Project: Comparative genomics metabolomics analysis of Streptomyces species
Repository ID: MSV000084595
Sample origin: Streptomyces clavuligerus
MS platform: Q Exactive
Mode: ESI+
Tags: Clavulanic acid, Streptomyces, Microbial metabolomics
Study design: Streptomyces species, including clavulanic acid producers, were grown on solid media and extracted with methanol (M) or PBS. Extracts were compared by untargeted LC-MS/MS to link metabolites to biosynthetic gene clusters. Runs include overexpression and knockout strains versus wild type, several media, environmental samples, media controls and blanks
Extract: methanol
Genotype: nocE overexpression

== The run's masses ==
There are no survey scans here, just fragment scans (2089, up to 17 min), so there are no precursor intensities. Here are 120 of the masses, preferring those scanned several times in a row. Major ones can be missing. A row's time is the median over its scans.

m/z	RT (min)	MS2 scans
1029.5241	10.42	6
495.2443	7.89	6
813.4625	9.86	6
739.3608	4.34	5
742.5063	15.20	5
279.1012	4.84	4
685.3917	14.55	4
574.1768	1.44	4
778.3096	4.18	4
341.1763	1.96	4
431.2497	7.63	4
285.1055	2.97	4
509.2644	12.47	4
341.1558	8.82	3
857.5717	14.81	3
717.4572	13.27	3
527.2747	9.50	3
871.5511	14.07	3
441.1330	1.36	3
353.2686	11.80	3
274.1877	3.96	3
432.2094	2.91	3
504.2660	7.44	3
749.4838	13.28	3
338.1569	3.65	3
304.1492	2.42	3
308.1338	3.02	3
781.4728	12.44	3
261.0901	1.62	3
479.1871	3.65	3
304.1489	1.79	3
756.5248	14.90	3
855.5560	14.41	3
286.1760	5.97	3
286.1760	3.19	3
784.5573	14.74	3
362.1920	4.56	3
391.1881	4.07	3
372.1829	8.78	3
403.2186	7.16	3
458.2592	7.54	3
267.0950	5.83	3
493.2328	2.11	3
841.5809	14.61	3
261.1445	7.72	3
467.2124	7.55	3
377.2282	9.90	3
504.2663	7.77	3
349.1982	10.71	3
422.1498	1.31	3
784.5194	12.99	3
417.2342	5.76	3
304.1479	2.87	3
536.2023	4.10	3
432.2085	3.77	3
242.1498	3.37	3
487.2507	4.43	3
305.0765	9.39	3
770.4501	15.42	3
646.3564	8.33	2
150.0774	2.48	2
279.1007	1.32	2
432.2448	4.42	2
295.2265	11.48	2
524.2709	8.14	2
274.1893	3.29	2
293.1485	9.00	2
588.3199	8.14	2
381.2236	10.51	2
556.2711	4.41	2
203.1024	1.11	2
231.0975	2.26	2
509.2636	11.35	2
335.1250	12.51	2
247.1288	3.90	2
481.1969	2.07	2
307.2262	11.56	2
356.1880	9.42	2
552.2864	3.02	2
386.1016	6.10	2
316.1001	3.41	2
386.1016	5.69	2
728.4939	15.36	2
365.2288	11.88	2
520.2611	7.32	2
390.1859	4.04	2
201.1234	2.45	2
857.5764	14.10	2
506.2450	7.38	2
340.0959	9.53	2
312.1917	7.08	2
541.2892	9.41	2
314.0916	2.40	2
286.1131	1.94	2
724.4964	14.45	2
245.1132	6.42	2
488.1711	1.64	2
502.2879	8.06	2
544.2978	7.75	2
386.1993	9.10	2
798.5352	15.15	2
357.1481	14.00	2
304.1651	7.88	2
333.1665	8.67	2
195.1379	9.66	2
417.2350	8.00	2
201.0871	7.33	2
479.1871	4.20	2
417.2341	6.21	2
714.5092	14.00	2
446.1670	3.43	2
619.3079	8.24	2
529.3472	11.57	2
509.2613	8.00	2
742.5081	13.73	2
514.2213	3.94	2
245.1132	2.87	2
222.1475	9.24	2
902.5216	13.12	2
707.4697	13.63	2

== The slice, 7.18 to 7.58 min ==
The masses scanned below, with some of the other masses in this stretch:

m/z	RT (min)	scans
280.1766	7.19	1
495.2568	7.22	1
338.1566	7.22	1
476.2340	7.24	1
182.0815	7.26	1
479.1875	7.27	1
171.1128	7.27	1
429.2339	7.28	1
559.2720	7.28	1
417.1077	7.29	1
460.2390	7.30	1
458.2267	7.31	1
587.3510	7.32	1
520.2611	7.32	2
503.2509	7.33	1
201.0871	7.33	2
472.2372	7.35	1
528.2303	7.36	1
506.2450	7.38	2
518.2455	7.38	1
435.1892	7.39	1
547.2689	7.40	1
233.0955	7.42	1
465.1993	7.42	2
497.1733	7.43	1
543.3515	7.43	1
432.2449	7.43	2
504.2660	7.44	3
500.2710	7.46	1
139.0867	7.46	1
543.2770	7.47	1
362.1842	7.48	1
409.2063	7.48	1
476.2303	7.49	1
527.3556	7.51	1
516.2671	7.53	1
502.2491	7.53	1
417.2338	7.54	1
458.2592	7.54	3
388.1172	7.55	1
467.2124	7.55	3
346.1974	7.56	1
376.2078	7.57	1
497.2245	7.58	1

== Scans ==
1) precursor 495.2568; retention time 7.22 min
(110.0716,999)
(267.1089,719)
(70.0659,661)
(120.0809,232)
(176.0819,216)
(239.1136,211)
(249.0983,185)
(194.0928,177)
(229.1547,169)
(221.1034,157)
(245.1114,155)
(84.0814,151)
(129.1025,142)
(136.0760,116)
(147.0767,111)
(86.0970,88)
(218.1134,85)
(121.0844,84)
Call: Ion C22H35N6O7+, likely [M+H]+ of C22H34N6O7; structure open. Confidence 0.98. Likely class: Polypeptides.
Assigned peaks: 70.0659 C4H8N+; 84.0814 C5H10N+; 86.0970 C5H12N+; 110.0716 C5H8N3+; 120.0809 C8H10N+; 129.1025 C6H13N2O+; 136.0760 C8H10NO+; 147.0767 C5H11N2O3+; 176.0819 C9H10N3O+; 194.0928 C9H12N3O2+; 218.1134 C8H16N3O4+; 229.1547 C11H21N2O3+; 245.1114 C8H15N5O4+•; 267.1089 C11H15N4O4+

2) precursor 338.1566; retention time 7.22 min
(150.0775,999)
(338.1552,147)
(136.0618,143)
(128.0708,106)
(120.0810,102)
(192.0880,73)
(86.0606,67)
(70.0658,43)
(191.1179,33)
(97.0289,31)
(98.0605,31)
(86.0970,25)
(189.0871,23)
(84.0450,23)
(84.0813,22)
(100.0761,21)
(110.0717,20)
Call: Ion C13H20N7O4+, likely [M+H]+ of C13H19N7O4; structure open. Confidence 0.81. Likely class: Purine nucleosides.
Assigned peaks: 70.0658 C4H8N+; 86.0606 C4H8NO+; 120.0810 C8H10N+; 128.0708 C6H10NO2+; 136.0618 C5H6N5+; 150.0775 C6H8N5+; 192.0880 C8H10N5O+; 338.1552 precursor

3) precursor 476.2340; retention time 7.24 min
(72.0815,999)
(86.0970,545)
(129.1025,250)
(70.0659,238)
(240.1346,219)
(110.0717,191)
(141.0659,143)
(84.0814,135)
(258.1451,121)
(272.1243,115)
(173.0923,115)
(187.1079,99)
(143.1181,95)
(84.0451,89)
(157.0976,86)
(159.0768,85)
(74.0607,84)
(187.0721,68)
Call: Best ion formula, uncertain: C19H34N5O9+. A better scan would help confirm this. Confidence 0.57.
Assigned peaks: 70.0659 C4H8N+; 72.0815 C4H10N+; 74.0607 C3H8NO+; 84.0451 C4H6NO+; 84.0814 C5H10N+; 86.0970 C5H12N+; 110.0717 C5H8N3+; 129.1025 C6H13N2O+; 141.0659 C6H9N2O2+; 143.1181 C7H15N2O+; 157.0976 C7H13N2O2+; 159.0768 C6H11N2O3+; 173.0923 C7H13N2O3+; 187.0721 C7H11N2O4+; 187.1079 C8H15N2O3+; 240.1346 C11H18N3O3+; 258.1451 C11H20N3O4+; 272.1243 C11H18N3O5+

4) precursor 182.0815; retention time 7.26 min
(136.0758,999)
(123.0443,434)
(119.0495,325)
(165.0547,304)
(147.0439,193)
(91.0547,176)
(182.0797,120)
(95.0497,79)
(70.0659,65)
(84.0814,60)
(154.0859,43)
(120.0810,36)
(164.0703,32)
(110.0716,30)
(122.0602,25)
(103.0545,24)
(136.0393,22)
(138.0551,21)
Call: Putatively Tyrosine (C9H11NO3, [M+H]+): NC(Cc1ccc(O)cc1)C(=O)O. Compound class: Organic acids and derivatives / Carboxylic acids and derivatives.
Assigned peaks: 91.0547 C7H7+; 95.0497 C6H7O+; 119.0495 C8H7O+; 123.0443 C7H7O2+; 136.0758 C8H10NO+; 147.0439 C9H7O2+; 165.0547 C9H9O3+; 182.0797 precursor

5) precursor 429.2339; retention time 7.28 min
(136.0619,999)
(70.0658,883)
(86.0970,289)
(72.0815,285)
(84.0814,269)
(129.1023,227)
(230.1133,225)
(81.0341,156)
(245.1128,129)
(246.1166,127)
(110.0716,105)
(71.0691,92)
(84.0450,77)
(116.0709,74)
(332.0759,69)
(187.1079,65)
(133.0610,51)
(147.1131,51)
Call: By mass alone: 147.1131 C6H15N2O2+, 136.0619 C5H6N5+, 129.1023 C6H13N2O+, 116.0709 C5H10NO2+, 110.0716 C5H8N3+, 86.0970 C5H12N+, 84.0814 C5H10N+, 84.0450 C4H6NO+, 81.0341 C5H5O+, 72.0815 C4H10N+, 70.0658 C4H8N+. Commonly read as 136.0619 (protonated adenine), 86.0970 (leucine or isoleucine immonium), 84.0814 (lysine or pipecolate immonium), though other structures fit.

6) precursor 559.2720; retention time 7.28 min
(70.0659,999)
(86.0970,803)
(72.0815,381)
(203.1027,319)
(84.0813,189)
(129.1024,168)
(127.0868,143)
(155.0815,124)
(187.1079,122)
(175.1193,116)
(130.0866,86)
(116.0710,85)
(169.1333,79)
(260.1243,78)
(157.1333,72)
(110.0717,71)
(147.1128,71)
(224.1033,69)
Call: By mass alone: 155.0815 C7H11N2O2+, 147.1128 C6H15N2O2+, 130.0866 C6H12NO2+, 129.1024 C6H13N2O+, 127.0868 C6H11N2O+, 116.0710 C5H10NO2+, 110.0717 C5H8N3+, 86.0970 C5H12N+, 84.0813 C5H10N+, 72.0815 C4H10N+, 70.0659 C4H8N+. Commonly read as 86.0970 (leucine or isoleucine immonium), 84.0813 (lysine or pipecolate immonium), 70.0659 (proline immonium), though other structures fit. Formula candidates: C23H39N6O10+, score 0.10.

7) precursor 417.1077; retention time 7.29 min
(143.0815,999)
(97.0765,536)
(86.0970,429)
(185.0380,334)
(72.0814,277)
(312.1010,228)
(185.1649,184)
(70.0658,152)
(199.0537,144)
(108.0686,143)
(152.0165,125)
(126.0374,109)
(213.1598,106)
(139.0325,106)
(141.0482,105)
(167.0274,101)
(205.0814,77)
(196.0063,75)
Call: Tentatively O-Carbamoyl-deacetylcephalosporin C, NC(=O)OCC1=C(C(=O)O)N2C(=O)C(NC(=O)CCCC(N)C(=O)O)C2SC1 or a related isomer (C15H20N4O8S, [M+H]+). Confidence 0.52. Likely class: Lactams.
Assigned peaks: 70.0658 C4H8N+; 72.0814 C4H10N+; 86.0970 C5H12N+; 97.0765 C5H9N2+; 108.0686 C6H8N2+•; 126.0374 C6H8NS+; 139.0325 C6H7N2S+; 141.0482 C6H9N2S+; 143.0815 C6H11N2O2+; 152.0165 C7H6NOS+; 167.0274 C7H7N2OS+; 196.0063 C8H6NO3S+; 199.0537 C8H11N2O2S+; 205.0814 C7H13N2O5+; 312.1010 C13H18N3O4S+
Possible structures for C15H20N4O8S [M+H]+ (probability): O-Carbamoyl-deacetylcephalosporin C, NC(=O)OCC1=C(C(=O)O)N2C(=O)C(NC(=O)CCCC(N)C(=O)O)C2SC1 0.42; something else 0.58

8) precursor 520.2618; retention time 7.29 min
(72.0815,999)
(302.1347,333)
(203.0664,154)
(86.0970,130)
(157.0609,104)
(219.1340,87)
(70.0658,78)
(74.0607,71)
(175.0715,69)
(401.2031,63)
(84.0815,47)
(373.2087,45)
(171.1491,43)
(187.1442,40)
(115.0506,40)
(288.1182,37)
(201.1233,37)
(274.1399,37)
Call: By mass alone: 157.0609 C6H9N2O3+, 86.0970 C5H12N+, 74.0607 C3H8NO+, 72.0815 C4H10N+, 70.0658 C4H8N+.

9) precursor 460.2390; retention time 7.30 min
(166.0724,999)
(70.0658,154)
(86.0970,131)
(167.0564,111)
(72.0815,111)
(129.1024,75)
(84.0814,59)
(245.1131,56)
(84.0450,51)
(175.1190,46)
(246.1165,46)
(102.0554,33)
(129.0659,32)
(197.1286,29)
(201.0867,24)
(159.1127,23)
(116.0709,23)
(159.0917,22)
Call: Composition C19H34N5O8+; not identified further. A better scan would help confirm this. Confidence 0.90.
Assigned peaks: 70.0658 C4H8N+; 72.0815 C4H10N+; 84.0450 C4H6NO+; 84.0814 C5H10N+; 86.0970 C5H12N+; 129.1024 C6H13N2O+; 166.0724 C6H8N5O+; 167.0564 C6H7N4O2+; 175.1190 C6H15N4O2+; 245.1131 C10H17N2O5+

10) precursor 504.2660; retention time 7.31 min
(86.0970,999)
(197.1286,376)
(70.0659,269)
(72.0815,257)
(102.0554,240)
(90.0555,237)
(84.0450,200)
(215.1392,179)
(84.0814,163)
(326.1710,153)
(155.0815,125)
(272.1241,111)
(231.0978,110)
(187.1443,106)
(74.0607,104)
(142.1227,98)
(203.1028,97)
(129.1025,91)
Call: Ion C21H38N5O9+, likely [M+H]+ of C21H37N5O9; structure open. A better scan would help confirm this. Confidence 0.82.
Assigned peaks: 70.0659 C4H8N+; 72.0815 C4H10N+; 74.0607 C3H8NO+; 84.0450 C4H6NO+; 84.0814 C5H10N+; 86.0970 C5H12N+; 90.0555 C3H8NO2+; 102.0554 C4H8NO2+; 129.1025 C6H13N2O+; 142.1227 C8H16NO+; 155.0815 C7H11N2O2+; 187.1443 C9H19N2O2+; 197.1286 C10H17N2O2+; 203.1028 C8H15N2O4+; 215.1392 C10H19N2O3+; 231.0978 C9H15N2O5+; 272.1241 C11H18N3O5+; 326.1710 C15H24N3O5+

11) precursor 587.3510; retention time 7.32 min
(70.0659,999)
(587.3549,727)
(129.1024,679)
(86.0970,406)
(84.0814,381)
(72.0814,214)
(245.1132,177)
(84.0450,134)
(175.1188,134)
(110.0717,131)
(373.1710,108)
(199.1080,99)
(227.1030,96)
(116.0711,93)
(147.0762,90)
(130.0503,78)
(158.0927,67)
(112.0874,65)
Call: By mass alone: 158.0927 C6H12N3O2+, 147.0762 C5H11N2O3+, 130.0503 C5H8NO3+, 129.1024 C6H13N2O+, 116.0711 C5H10NO2+, 112.0874 C5H10N3+, 110.0717 C5H8N3+, 86.0970 C5H12N+, 84.0814 C5H10N+, 84.0450 C4H6NO+, 72.0814 C4H10N+. Commonly read as 86.0970 (leucine or isoleucine immonium), 84.0814 (lysine or pipecolate immonium), though other structures fit.

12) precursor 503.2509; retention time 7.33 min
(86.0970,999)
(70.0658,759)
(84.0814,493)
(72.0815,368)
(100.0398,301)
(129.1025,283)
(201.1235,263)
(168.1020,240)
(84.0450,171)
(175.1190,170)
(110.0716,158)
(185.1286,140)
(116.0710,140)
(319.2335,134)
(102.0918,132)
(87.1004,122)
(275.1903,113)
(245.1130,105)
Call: By mass alone: 129.1025 C6H13N2O+, 116.0710 C5H10NO2+, 110.0716 C5H8N3+, 102.0918 C5H12NO+, 100.0398 C4H6NO2+, 86.0970 C5H12N+, 84.0814 C5H10N+, 84.0450 C4H6NO+, 72.0815 C4H10N+, 70.0658 C4H8N+. Commonly read as 110.0716 (histidine immonium), 86.0970 (leucine or isoleucine immonium), 84.0814 (lysine or pipecolate immonium), though other structures fit.

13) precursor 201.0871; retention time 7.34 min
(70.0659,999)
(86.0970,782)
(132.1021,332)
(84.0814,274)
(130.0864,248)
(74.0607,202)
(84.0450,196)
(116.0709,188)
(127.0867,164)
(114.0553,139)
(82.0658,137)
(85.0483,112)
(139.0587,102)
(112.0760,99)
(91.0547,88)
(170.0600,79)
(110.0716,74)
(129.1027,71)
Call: Best ion formula, uncertain: C8H13N2O4+. Confidence 0.83. Likely class: Carboxylic acids and derivatives.
Assigned peaks: 70.0659 C4H8N+; 74.0607 C3H8NO+; 82.0658 C5H8N+; 84.0450 C4H6NO+; 84.0814 C5H10N+; 86.0970 C5H12N+; 91.0547 C7H7+; 112.0760 C6H10NO+; 114.0553 C5H8NO2+; 116.0709 C5H10NO2+; 127.0867 C6H11N2O+; 129.1027 C6H13N2O+; 130.0864 C6H12NO2+

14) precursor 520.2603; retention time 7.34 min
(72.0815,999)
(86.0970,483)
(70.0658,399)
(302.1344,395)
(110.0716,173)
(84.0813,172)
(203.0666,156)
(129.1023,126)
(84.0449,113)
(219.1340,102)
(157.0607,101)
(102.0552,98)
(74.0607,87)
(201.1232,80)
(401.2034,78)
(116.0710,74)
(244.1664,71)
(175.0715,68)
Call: By mass alone: 157.0607 C6H9N2O3+, 129.1023 C6H13N2O+, 116.0710 C5H10NO2+, 110.0716 C5H8N3+, 102.0552 C4H8NO2+, 86.0970 C5H12N+, 84.0813 C5H10N+, 84.0449 C4H6NO+, 74.0607 C3H8NO+, 72.0815 C4H10N+, 70.0658 C4H8N+. Commonly read as 110.0716 (histidine immonium), 86.0970 (leucine or isoleucine immonium), 84.0813 (lysine or pipecolate immonium), though other structures fit.

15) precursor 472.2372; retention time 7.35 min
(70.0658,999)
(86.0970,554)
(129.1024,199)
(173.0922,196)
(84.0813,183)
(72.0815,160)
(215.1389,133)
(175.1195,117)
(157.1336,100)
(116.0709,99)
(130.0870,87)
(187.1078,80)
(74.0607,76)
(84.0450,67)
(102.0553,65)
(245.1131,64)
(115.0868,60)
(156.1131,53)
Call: By mass alone: 173.0922 C7H13N2O3+, 157.1336 C8H17N2O+, 156.1131 C7H14N3O+, 130.0870 C6H12NO2+, 129.1024 C6H13N2O+, 116.0709 C5H10NO2+, 115.0868 C5H11N2O+, 102.0553 C4H8NO2+, 86.0970 C5H12N+, 84.0813 C5H10N+, 84.0450 C4H6NO+, 74.0607 C3H8NO+, 72.0815 C4H10N+, 70.0658 C4H8N+. Commonly read as 86.0970 (leucine or isoleucine immonium), 84.0813 (lysine or pipecolate immonium), 70.0658 (proline immonium), though other structures fit.

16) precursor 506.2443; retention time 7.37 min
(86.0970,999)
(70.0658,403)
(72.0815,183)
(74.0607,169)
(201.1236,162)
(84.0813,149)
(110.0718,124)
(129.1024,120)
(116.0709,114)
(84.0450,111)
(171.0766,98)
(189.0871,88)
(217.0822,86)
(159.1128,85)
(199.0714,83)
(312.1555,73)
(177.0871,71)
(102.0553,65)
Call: By mass alone: 171.0766 C7H11N2O3+, 159.1128 C7H15N2O2+, 129.1024 C6H13N2O+, 116.0709 C5H10NO2+, 110.0718 C5H8N3+, 102.0553 C4H8NO2+, 86.0970 C5H12N+, 84.0813 C5H10N+, 84.0450 C4H6NO+, 74.0607 C3H8NO+, 72.0815 C4H10N+, 70.0658 C4H8N+. Commonly read as 86.0970 (leucine or isoleucine immonium), 70.0658 (proline immonium), though other structures fit.

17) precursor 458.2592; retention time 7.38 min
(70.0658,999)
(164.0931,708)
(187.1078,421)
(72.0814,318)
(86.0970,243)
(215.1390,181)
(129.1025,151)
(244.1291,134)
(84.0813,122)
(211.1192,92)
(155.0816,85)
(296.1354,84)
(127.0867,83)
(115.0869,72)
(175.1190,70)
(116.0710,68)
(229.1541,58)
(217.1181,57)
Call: By mass alone: 164.0931 C7H10N5+, 155.0816 C7H11N2O2+, 129.1025 C6H13N2O+, 127.0867 C6H11N2O+, 116.0710 C5H10NO2+, 115.0869 C5H11N2O+, 86.0970 C5H12N+, 84.0813 C5H10N+, 72.0814 C4H10N+, 70.0658 C4H8N+. Commonly read as 86.0970 (leucine or isoleucine immonium), 70.0658 (proline immonium), though other structures fit.

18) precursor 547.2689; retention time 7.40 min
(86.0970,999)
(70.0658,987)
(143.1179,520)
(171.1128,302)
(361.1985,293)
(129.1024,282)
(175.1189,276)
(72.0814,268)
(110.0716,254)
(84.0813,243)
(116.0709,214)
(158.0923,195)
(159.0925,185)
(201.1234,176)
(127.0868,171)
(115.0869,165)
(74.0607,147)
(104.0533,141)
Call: By mass alone: 171.1128 C8H15N2O2+, 159.0925 C10H11N2+, 158.0923 C6H12N3O2+, 143.1179 C7H15N2O+, 129.1024 C6H13N2O+, 127.0868 C6H11N2O+, 116.0709 C5H10NO2+, 115.0869 C5H11N2O+, 110.0716 C5H8N3+, 86.0970 C5H12N+, 84.0813 C5H10N+, 74.0607 C3H8NO+, 72.0814 C4H10N+, 70.0658 C4H8N+. Commonly read as 159.0925 (tryptophan immonium), 110.0716 (histidine immonium), 86.0970 (leucine or isoleucine immonium), though other structures fit.

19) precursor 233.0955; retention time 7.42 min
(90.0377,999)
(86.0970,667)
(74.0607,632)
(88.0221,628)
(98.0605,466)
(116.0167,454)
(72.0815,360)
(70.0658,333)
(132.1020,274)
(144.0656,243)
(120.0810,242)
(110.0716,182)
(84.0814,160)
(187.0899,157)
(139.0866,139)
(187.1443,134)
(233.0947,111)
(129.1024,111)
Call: Composition C9H17N2O3S+; not identified further. Confidence 0.94. Likely class: Carboxylic acids and derivatives.
Assigned peaks: 70.0658 C4H8N+; 72.0815 C4H10N+; 74.0607 C3H8NO+; 84.0814 C5H10N+; 86.0970 C5H12N+; 88.0221 C3H6NS+; 90.0377 C3H8NS+; 98.0605 C5H8NO+; 116.0167 C4H6NOS+; 120.0810 C8H10N+; 129.1024 C6H13N2O+; 132.1020 C6H14NO2+; 139.0866 C7H11N2O+; 144.0656 C6H10NO3+; 187.0899 C8H15N2OS+; 233.0947 precursor

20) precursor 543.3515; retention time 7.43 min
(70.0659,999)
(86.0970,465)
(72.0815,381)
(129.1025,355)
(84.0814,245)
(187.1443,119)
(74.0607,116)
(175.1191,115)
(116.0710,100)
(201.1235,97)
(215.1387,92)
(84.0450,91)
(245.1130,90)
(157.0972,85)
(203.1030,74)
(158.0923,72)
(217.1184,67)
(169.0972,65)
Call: By mass alone: 169.0972 C8H13N2O2+, 158.0923 C6H12N3O2+, 157.0972 C7H13N2O2+, 129.1025 C6H13N2O+, 116.0710 C5H10NO2+, 86.0970 C5H12N+, 84.0814 C5H10N+, 84.0450 C4H6NO+, 74.0607 C3H8NO+, 72.0815 C4H10N+, 70.0659 C4H8N+. Commonly read as 86.0970 (leucine or isoleucine immonium), 84.0814 (lysine or pipecolate immonium), 70.0659 (proline immonium), though other structures fit.

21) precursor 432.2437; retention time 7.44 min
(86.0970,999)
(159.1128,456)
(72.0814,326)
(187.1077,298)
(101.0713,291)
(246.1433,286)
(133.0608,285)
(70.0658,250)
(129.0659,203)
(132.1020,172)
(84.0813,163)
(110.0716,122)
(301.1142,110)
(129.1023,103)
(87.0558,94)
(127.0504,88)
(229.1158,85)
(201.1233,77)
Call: Best ion formula, uncertain: C18H34N5O7+. A better scan would help confirm this. Confidence 0.60.
Assigned peaks: 70.0658 C4H8N+; 72.0814 C4H10N+; 84.0813 C5H10N+; 86.0970 C5H12N+; 87.0558 C3H7N2O+; 101.0713 C4H9N2O+; 110.0716 C5H8N3+; 127.0504 C5H7N2O2+; 129.0659 C5H9N2O2+; 129.1023 C6H13N2O+; 132.1020 C6H14NO2+; 133.0608 C4H9N2O3+; 159.1128 C7H15N2O2+; 187.1077 C8H15N2O3+; 201.1233 C9H17N2O3+; 301.1142 C11H17N4O6+

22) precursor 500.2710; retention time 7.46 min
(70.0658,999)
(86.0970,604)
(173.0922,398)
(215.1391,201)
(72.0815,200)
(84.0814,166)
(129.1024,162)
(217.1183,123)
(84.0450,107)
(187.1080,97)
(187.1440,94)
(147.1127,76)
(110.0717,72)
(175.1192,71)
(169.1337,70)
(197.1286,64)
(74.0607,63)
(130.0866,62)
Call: Best ion formula, uncertain: C22H38N5O8+. Confidence 0.54.
Assigned peaks: 70.0658 C4H8N+; 72.0815 C4H10N+; 74.0607 C3H8NO+; 84.0450 C4H6NO+; 84.0814 C5H10N+; 86.0970 C5H12N+; 110.0717 C5H8N3+; 129.1024 C6H13N2O+; 130.0866 C6H12NO2+; 147.1127 C6H15N2O2+; 169.1337 C9H17N2O+; 173.0922 C7H13N2O3+; 175.1192 C6H15N4O2+; 187.1080 C8H15N2O3+; 187.1440 C9H19N2O2+; 197.1286 C10H17N2O2+; 215.1391 C10H19N2O3+; 217.1183 C9H17N2O4+

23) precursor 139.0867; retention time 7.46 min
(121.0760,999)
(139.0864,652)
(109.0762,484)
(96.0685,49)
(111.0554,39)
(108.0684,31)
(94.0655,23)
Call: Ion C7H11N2O+, likely [M+H]+ of C7H10N2O; structure open. Confidence 0.93.
Assigned peaks: 109.0762 C6H9N2+; 121.0760 C7H9N2+; 139.0864 precursor
Possible structures for C7H10N2O [M+H]+ (probability): 2-(3-methylpyrazin-2-yl)ethanol, Cc1nccnc1CCO 0.30; 2-(6-methylpyrazin-2-yl)ethanol, Cc1cncc(CCO)n1 0.21; 2-(5-methylpyrazin-2-yl)ethanol, Cc1cnc(CCO)cn1 0.05; 3-(2-methyl-1H-imidazol-5-yl)prop-2-en-1-ol, Cc1ncc(C=CCO)[nH]1 0.03; something else 0.41

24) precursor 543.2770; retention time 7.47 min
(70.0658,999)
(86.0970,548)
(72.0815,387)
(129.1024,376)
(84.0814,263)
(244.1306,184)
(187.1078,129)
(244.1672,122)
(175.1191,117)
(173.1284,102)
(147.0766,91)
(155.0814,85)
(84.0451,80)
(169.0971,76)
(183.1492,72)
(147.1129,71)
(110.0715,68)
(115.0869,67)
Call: Ion C23H39N6O9+, likely [M+H]+ of C23H38N6O9; structure open. Confidence 0.91. Likely class: Polypeptides.
Assigned peaks: 70.0658 C4H8N+; 72.0815 C4H10N+; 84.0451 C4H6NO+; 84.0814 C5H10N+; 86.0970 C5H12N+; 110.0715 C5H8N3+; 115.0869 C5H11N2O+; 129.1024 C6H13N2O+; 147.0766 C5H11N2O3+; 147.1129 C6H15N2O2+; 155.0814 C7H11N2O2+; 169.0971 C8H13N2O2+; 173.1284 C8H17N2O2+; 175.1191 C6H15N4O2+; 183.1492 C10H19N2O+; 187.1078 C8H15N2O3+; 244.1306 C10H18N3O4+
Possible structures for C23H38N6O9 [M+H]+ (probability): CC(C)CC(NC(=O)C(C)NC(=O)C(N)CC(N)=O)C(=O)N1CCCC1C(=O)NC(CCC(=O)O)C(=O)O 0.11; something else 0.89

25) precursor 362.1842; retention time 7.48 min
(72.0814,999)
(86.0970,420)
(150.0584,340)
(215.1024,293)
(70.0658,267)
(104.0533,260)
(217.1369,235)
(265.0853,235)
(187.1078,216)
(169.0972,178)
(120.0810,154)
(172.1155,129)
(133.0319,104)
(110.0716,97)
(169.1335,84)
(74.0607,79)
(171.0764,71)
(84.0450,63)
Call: By mass alone: 171.0764 C7H11N2O3+, 169.1335 C9H17N2O+, 169.0972 C8H13N2O2+, 120.0810 C8H10N+, 110.0716 C5H8N3+, 86.0970 C5H12N+, 84.0450 C4H6NO+, 74.0607 C3H8NO+, 72.0814 C4H10N+, 70.0658 C4H8N+. Commonly read as 120.0810 (phenylalanine immonium), 86.0970 (leucine or isoleucine immonium), 70.0658 (proline immonium), though other structures fit.

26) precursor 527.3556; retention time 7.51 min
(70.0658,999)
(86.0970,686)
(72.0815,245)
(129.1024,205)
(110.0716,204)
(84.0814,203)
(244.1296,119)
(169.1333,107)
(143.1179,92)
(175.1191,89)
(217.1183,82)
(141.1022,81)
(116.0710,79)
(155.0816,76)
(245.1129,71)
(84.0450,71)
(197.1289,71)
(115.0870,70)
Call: By mass alone: 155.0816 C7H11N2O2+, 143.1179 C7H15N2O+, 141.1022 C7H13N2O+, 129.1024 C6H13N2O+, 116.0710 C5H10NO2+, 115.0870 C5H11N2O+, 110.0716 C5H8N3+, 86.0970 C5H12N+, 84.0814 C5H10N+, 84.0450 C4H6NO+, 72.0815 C4H10N+, 70.0658 C4H8N+. Commonly read as 110.0716 (histidine immonium), 86.0970 (leucine or isoleucine immonium), 84.0814 (lysine or pipecolate immonium), though other structures fit.

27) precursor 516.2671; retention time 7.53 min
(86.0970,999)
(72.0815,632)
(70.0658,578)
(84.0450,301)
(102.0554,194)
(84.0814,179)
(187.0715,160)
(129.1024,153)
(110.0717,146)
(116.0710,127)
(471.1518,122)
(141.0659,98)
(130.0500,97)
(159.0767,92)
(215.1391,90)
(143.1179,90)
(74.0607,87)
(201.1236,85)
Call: By mass alone: 159.0767 C6H11N2O3+, 143.1179 C7H15N2O+, 141.0659 C6H9N2O2+, 130.0500 C5H8NO3+, 129.1024 C6H13N2O+, 116.0710 C5H10NO2+, 110.0717 C5H8N3+, 102.0554 C4H8NO2+, 86.0970 C5H12N+, 84.0814 C5H10N+, 84.0450 C4H6NO+, 74.0607 C3H8NO+, 72.0815 C4H10N+, 70.0658 C4H8N+. Commonly read as 86.0970 (leucine or isoleucine immonium), 84.0814 (lysine or pipecolate immonium), 84.0450 (glutamate or glutamine fragment), though other structures fit.

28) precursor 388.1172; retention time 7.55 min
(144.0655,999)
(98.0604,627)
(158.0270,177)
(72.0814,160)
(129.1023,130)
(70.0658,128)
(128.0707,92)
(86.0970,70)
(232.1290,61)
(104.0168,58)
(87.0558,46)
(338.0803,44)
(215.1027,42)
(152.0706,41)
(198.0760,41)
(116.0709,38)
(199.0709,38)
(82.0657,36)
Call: Ion C15H22N3O7S+, likely [M+H]+ of C15H21N3O7S; structure open. Confidence 0.98.
Assigned peaks: 70.0658 C4H8N+; 72.0814 C4H10N+; 86.0970 C5H12N+; 87.0558 C3H7N2O+; 98.0604 C5H8NO+; 104.0168 C3H6NOS+; 128.0707 C6H10NO2+; 129.1023 C6H13N2O+; 144.0655 C6H10NO3+; 152.0706 C8H10NO2+; 158.0270 C6H8NO2S+; 198.0760 C9H12NO4+; 215.1027 C9H15N2O4+; 232.1290 C9H18N3O4+; 338.0803 C14H16N3O5S+

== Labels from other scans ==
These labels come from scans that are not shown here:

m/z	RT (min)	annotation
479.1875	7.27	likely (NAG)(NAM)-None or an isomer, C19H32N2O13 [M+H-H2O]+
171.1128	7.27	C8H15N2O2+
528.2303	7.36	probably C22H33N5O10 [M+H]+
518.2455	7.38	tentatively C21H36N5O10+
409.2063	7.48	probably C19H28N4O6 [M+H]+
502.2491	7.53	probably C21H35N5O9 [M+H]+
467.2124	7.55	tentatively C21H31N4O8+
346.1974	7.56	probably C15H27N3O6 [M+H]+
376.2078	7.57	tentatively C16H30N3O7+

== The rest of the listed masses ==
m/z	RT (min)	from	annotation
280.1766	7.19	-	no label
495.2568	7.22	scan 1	probably C22H34N6O7 [M+H]+
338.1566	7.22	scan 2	probably C13H19N7O4 [M+H]+
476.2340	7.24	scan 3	tentatively C19H34N5O9+
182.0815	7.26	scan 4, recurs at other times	putatively Tyrosine, C9H11NO3 [M+H]+ (perhaps background, or a peak's tail)
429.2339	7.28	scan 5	no label
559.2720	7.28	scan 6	no label
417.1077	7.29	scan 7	tentatively O-Carbamoyl-deacetylcephalosporin C or an isomer, C15H20N4O8S [M+H]+
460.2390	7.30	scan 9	probably C19H34N5O8+
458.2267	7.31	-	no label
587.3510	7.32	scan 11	no label
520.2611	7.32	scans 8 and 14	no label
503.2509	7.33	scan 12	no label
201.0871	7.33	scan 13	tentatively C8H13N2O4+
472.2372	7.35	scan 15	no label
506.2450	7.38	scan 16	no label
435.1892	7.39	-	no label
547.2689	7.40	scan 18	no label
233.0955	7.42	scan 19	C9H17N2O3S+
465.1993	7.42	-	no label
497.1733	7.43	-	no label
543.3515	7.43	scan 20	no label
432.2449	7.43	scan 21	tentatively C18H34N5O7+
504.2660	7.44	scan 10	probably C21H37N5O9 [M+H]+
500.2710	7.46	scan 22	tentatively C22H38N5O8+
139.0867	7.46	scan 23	probably C7H10N2O [M+H]+
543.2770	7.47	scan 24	probably C23H38N6O9 [M+H]+
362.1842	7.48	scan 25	no label
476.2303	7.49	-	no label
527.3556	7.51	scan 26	no label
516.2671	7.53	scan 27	no label
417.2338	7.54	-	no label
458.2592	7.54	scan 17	no label
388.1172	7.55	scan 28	probably C15H21N3O7S [M+H]+
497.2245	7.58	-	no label